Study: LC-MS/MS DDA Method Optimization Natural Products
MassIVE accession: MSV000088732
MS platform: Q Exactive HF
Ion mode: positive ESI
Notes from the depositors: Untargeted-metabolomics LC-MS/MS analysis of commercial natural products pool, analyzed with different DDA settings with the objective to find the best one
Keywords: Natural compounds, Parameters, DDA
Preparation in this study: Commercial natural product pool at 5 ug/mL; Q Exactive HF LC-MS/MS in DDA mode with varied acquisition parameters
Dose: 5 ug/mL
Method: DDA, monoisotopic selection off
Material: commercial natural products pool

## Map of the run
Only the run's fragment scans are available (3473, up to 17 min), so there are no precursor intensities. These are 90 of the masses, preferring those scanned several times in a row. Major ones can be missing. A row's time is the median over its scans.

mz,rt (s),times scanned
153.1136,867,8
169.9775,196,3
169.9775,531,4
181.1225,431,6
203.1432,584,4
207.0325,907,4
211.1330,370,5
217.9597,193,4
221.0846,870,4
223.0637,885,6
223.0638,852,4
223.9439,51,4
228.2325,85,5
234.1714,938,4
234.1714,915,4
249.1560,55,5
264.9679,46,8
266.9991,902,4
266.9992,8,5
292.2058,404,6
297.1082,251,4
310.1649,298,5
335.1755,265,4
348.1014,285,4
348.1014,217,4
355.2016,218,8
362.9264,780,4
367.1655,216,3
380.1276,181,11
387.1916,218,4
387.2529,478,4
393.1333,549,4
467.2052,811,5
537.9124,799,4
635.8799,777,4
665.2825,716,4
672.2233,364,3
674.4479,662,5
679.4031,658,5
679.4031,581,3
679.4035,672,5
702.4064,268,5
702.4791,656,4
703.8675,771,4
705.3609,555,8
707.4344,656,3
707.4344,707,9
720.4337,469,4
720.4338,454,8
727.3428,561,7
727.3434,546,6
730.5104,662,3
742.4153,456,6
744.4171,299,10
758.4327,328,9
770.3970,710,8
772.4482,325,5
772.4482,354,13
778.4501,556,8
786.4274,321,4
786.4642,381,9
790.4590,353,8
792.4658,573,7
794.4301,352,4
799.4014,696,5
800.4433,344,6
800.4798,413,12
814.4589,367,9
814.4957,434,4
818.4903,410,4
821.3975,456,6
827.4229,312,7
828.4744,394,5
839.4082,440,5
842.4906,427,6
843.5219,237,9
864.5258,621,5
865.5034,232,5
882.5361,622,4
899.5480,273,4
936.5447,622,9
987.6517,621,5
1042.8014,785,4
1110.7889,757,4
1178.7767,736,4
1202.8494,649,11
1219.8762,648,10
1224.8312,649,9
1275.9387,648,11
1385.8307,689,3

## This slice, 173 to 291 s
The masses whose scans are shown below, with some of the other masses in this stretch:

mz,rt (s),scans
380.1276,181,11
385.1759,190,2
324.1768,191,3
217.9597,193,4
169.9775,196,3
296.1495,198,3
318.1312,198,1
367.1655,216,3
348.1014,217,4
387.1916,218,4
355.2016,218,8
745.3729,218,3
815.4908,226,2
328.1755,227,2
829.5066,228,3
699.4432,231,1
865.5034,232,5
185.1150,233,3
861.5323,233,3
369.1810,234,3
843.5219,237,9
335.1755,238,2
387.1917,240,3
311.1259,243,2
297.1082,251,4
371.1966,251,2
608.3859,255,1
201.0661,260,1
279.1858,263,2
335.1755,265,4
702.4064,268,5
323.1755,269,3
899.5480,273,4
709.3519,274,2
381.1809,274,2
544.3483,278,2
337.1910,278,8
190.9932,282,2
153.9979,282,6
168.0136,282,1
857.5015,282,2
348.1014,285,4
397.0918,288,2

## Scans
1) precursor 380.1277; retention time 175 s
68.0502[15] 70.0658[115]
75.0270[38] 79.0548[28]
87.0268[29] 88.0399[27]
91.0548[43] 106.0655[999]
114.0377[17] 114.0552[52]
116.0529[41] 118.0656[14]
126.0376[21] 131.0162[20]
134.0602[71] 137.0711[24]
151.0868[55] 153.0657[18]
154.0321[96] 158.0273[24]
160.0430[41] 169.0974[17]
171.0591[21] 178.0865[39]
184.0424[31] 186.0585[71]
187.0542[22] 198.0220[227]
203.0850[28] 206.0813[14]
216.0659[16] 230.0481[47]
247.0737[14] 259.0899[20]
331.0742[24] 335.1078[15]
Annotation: Fragments: 198.0220 C8H8NO3S+, 154.0321 C7H8NOS+, 106.0655 C7H8N+, 70.0658 C4H8N+. Ion C17H22N3O5S+, likely [M+H]+ of C17H21N3O5S; structure open. (p = 0.96). Likely class: Carboxylic acids and derivatives.
Possible structures for C17H21N3O5S [M+H]+ (probability):
  7% COC(=O)C(NC(=O)C(N)c1ccccc1)C1NC(C(=O)O)=C(C)CS1 (in silico)
  6% COC1(NC(=O)C(N)c2ccccc2)C(=O)N2C(C(=O)O)C(C)(C)SC21
  87% something else

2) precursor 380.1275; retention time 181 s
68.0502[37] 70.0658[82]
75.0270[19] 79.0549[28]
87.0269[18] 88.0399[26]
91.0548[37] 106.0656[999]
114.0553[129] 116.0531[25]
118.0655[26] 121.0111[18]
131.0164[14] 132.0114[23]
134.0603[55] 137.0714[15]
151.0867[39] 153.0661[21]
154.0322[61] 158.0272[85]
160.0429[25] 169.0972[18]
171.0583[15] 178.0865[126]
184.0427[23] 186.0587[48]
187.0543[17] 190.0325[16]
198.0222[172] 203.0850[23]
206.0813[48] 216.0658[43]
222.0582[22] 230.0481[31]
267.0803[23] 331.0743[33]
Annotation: Peaks explained: 198.0222 C8H8NO3S+, 114.0553 C5H8NO2+, 106.0656 C7H8N+. Ion C17H22N3O5S+, likely [M+H]+ of C17H21N3O5S; structure open. (p = 0.97).
Possible structures for C17H21N3O5S [M+H]+ (probability):
  7% COC(=O)C(NC(=O)C(N)c1ccccc1)C1NC(C(=O)O)=C(C)CS1 (in silico)
  6% COC1(NC(=O)C(N)c2ccccc2)C(=O)N2C(C(=O)O)C(C)(C)SC21
  87% something else

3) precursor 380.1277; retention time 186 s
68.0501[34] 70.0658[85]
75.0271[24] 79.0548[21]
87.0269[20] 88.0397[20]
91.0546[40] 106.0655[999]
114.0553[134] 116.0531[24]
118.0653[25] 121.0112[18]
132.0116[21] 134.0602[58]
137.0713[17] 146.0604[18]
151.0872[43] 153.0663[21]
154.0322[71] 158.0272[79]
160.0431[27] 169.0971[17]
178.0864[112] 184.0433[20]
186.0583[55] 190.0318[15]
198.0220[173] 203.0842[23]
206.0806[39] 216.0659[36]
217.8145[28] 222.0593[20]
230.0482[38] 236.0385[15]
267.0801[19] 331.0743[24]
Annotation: Fragments: 198.0220 C8H8NO3S+, 178.0864 C10H12NO2+, 158.0272 C6H8NO2S+, 114.0553 C5H8NO2+, 106.0655 C7H8N+, 70.0658 C4H8N+. Ion C17H22N3O5S+, likely [M+H]+ of C17H21N3O5S; structure open. (p = 0.97). Likely class: Carboxylic acids and derivatives.
Possible structures for C17H21N3O5S [M+H]+ (probability):
  7% COC(=O)C(NC(=O)C(N)c1ccccc1)C1NC(C(=O)O)=C(C)CS1 (in silico)
  6% COC1(NC(=O)C(N)c2ccccc2)C(=O)N2C(C(=O)O)C(C)(C)SC21
  87% something else

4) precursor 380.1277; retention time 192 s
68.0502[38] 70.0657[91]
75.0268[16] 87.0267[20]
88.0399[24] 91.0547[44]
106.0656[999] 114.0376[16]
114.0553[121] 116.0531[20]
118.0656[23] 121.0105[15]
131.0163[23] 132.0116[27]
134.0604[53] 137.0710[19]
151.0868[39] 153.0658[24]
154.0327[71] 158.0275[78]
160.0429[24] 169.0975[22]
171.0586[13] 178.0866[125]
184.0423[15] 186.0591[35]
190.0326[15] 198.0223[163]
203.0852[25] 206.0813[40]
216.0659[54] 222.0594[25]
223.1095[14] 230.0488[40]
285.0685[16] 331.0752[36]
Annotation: Assigned product ions: 198.0223 C8H8NO3S+, 178.0866 C10H12NO2+, 158.0275 C6H8NO2S+, 114.0553 C5H8NO2+, 106.0656 C7H8N+, 70.0657 C4H8N+. Ion C17H22N3O5S+, likely [M+H]+ of C17H21N3O5S; structure open. (p = 0.97). Likely class: Carboxylic acids and derivatives.
Possible structures for C17H21N3O5S [M+H]+ (probability):
  7% COC(=O)C(NC(=O)C(N)c1ccccc1)C1NC(C(=O)O)=C(C)CS1 (in silico)
  6% COC1(NC(=O)C(N)c2ccccc2)C(=O)N2C(C(=O)O)C(C)(C)SC21
  87% something else

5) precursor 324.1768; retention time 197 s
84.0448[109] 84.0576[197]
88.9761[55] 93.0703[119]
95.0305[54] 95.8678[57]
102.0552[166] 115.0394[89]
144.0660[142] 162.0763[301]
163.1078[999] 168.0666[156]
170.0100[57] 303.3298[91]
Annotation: Fragments: 163.1078 C6H15N2O3+, 162.0763 C6H12NO4+. Ion C12H26N3O7+, likely [M+H]+ of C12H25N3O7; structure open. (p = 0.93). Likely class: Organooxygen compounds.
Possible structures for C12H25N3O7 [M+H]+ (probability):
  28% 4-O-(6-Amino-6-deoxy-glucopyranosyl)-2-deoxy-streptamine, NCC1OC(OC2C(N)CC(N)C(O)C2O)C(O)C(O)C1O
  25% Paromamine, NC1CC(N)C(OC2OC(CO)C(O)C(O)C2N)C(O)C1O
  47% something else

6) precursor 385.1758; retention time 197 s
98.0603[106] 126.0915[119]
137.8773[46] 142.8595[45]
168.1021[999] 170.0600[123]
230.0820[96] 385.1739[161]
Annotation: Ion C21H25N2O5+, likely [M+H]+ of C21H24N2O5; structure open. (p = 0.91)

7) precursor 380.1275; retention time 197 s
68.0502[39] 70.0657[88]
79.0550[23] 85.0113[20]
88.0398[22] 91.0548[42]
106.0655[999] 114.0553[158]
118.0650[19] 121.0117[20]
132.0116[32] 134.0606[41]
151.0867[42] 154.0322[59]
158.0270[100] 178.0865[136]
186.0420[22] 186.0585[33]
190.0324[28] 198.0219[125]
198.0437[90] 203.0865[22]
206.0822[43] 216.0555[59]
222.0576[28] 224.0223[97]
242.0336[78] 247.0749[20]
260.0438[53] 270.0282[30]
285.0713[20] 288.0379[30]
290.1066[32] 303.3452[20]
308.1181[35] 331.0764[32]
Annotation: Fragments: 178.0865 C10H12NO2+, 114.0553 C5H8NO2+, 106.0655 C7H8N+. Ion C17H22N3O5S+, likely [M+H]+ of C17H21N3O5S; structure open. (p = 0.94). Likely class: Carboxylic acids and derivatives.
Possible structures for C17H21N3O5S [M+H]+ (probability):
  7% COC(=O)C(NC(=O)C(N)c1ccccc1)C1NC(C(=O)O)=C(C)CS1 (in silico)
  6% COC1(NC(=O)C(N)c2ccccc2)C(=O)N2C(C(=O)O)C(C)(C)SC21
  87% something else

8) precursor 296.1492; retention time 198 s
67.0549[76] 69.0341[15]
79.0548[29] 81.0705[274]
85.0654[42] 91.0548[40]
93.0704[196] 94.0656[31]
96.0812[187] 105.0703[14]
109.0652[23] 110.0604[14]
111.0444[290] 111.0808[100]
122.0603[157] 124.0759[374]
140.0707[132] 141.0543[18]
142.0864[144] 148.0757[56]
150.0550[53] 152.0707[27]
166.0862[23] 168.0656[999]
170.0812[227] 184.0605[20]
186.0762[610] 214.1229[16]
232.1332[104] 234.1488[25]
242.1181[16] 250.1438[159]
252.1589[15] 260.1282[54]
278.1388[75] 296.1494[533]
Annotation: Fragment formulas: 186.0762 C8H12NO4+, 170.0812 C8H12NO3+, 168.0656 C8H10NO3+, 124.0759 C7H10NO+, 111.0444 C6H7O2+, 81.0705 C6H9+. Composition C15H22NO5+; not identified further. (p = 1.00) Likely class: Carboxylic acids and derivatives.

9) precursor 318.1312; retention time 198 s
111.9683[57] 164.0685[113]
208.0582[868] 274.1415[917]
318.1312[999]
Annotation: Tentatively CC12OC(=O)C1(C(O)C1C=CCCC1)NC(=O)C2CCO (C15H21NO5, [M+Na]+). (p = 0.67).
Possible structures for C15H21NO5 [M+Na]+ (probability):
  67% CC12OC(=O)C1(C(O)C1C=CCCC1)NC(=O)C2CCO
  5% CC12OCCC1C(=O)NC2(C(=O)O)C(O)C1C=CCCC1
  28% something else

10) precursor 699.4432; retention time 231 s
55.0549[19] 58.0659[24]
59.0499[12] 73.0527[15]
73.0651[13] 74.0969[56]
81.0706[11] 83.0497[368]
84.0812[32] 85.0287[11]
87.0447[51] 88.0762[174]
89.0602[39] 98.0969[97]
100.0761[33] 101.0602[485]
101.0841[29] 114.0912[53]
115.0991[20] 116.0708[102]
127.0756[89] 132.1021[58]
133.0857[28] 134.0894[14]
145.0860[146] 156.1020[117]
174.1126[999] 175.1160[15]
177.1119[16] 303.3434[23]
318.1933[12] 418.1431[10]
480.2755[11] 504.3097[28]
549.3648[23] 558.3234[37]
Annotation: Assigned ions: 174.1126 C8H16NO3+, 101.0602 C5H9O2+, 83.0497 C5H7O+. Tentatively COC1C(O)CC(=O)OC(C)CC=CC=CC(OC2CCC(N(C)C)C(C)O2)C(C)CC(CC=O)C1OC1OC(C)C(O)C(N(C)C)C1O (C36H62N2O11, [M+H]+). (p = 0.55).
Possible structures for C36H62N2O11 [M+H]+ (probability):
  55% COC1C(O)CC(=O)OC(C)CC=CC=CC(OC2CCC(N(C)C)C(C)O2)C(C)CC(CC=O)C1OC1OC(C)C(O)C(N(C)C)C1O
  45% something else

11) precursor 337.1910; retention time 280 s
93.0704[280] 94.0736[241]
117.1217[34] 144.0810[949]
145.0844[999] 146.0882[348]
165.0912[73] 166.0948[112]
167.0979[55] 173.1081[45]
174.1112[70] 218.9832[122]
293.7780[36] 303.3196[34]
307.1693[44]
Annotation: Composition C21H25N2O2+; not identified further. Some main peaks are unassigned, so the spectrum may be mixed.

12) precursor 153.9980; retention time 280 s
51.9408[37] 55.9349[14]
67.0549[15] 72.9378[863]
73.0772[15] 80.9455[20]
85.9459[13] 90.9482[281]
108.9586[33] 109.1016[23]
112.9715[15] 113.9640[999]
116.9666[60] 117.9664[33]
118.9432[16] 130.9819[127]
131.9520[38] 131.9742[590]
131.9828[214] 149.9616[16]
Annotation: Likely inorganic or metal-containing ion. (p = 0.80)

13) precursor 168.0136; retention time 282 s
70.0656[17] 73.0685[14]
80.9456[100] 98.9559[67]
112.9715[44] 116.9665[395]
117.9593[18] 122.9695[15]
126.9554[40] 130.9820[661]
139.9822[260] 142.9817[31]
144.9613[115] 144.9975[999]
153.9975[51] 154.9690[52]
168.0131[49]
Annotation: Likely inorganic or metal-containing ion. (p = 0.80)

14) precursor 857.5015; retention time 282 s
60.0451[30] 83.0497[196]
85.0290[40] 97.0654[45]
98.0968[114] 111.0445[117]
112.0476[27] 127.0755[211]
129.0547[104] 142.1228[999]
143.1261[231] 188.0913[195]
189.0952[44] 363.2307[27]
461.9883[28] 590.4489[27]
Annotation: Fragments: 188.0913 C8H14NO4+, 142.1228 C8H16NO+, 127.0755 C7H11O2+, 83.0497 C5H7O+. Ion formula probably C43H73N2O15+. (p = 0.74) Likely class: Organooxygen compounds.

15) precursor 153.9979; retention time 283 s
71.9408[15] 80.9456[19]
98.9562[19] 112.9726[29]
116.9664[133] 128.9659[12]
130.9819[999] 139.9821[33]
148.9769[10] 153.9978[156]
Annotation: Likely inorganic or metal-containing ion. (p = 0.80)

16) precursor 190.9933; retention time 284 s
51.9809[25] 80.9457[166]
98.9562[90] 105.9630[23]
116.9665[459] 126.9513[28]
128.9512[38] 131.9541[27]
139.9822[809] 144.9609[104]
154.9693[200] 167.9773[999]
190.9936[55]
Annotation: Likely inorganic or metal-containing ion. (p = 0.80)

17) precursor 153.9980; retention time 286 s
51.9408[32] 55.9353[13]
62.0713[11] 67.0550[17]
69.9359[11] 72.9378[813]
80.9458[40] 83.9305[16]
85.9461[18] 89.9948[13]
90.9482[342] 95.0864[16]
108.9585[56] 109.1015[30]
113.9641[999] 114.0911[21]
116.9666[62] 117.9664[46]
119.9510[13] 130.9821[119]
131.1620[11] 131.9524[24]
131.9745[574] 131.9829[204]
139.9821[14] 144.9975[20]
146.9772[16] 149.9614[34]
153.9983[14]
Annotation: Likely inorganic or metal-containing ion. (p = 0.80)

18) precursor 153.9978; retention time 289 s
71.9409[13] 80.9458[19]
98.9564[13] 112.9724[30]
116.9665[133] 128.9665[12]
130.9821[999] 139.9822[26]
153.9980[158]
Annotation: Likely inorganic or metal-containing ion. (p = 0.80)

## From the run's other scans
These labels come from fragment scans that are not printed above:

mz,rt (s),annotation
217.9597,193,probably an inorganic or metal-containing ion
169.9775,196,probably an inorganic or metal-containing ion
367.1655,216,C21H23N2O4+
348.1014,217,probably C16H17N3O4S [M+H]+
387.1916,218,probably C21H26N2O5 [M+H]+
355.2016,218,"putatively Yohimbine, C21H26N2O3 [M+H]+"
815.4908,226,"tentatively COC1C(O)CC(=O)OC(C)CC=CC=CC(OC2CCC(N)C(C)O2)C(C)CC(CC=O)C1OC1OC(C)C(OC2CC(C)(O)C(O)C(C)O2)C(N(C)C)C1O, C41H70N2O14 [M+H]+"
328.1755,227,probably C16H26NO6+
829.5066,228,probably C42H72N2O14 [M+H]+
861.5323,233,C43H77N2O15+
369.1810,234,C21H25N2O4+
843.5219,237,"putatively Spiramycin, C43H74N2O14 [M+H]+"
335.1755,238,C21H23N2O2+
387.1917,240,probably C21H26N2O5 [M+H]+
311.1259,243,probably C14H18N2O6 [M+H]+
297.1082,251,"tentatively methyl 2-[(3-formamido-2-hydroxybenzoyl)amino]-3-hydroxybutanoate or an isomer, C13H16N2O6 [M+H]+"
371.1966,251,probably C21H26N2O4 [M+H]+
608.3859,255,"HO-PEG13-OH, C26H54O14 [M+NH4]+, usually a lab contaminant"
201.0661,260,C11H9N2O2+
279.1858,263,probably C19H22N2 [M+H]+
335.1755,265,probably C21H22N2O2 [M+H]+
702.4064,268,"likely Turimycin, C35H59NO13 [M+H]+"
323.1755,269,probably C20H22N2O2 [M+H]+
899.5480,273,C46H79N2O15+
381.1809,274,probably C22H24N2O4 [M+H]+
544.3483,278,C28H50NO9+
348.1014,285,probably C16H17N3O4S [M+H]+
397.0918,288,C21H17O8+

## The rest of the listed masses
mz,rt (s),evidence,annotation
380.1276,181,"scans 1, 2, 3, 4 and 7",probably C17H21N3O5S [M+H]+
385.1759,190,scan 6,probably C21H24N2O5 [M+H]+
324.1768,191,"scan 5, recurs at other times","probably C12H25N3O7 [M+H]+ (perhaps background, or a peak's tail)"
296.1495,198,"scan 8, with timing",probably [M+H]+ of the molecule that gives 318.1312 (tentatively CC12OC(=O)C1(C(O)C1C=CCCC1)NC(=O)C2CCO)
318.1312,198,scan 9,"tentatively CC12OC(=O)C1(C(O)C1C=CCCC1)NC(=O)C2CCO, C15H21NO5 [M+Na]+"
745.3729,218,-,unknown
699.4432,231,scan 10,"tentatively COC1C(O)CC(=O)OC(C)CC=CC=CC(OC2CCC(N(C)C)C(C)O2)C(C)CC(CC=O)C1OC1OC(C)C(O)C(N(C)C)C1O, C36H62N2O11 [M+H]+"
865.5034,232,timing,probably [M+Na]+ of the molecule that gives 843.5219 (putatively Spiramycin)
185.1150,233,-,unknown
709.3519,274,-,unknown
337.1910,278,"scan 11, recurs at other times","probably C21H25N2O2+ (the spectrum may be mixed) (perhaps background, or a peak's tail)"
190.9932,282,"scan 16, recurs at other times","probably an inorganic or metal-containing ion (perhaps background, or a peak's tail)"
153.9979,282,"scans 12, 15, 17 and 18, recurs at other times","probably an inorganic or metal-containing ion (perhaps background, or a peak's tail)"
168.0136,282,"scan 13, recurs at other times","probably an inorganic or metal-containing ion (perhaps background, or a peak's tail)"
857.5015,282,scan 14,tentatively C43H73N2O15+

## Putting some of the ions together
- At 198 s, 2 masses probably come from one molecule, tentatively CC12OC(=O)C1(C(O)C1C=CCCC1)NC(=O)C2CCO (C15H21NO5): 318.1312 [M+Na]+ and 296.1495 [M+H]+.
- At 237 s, 2 masses probably come from one molecule, putatively Spiramycin (C43H74N2O14): 843.5219 [M+H]+ and 865.5034 [M+Na]+.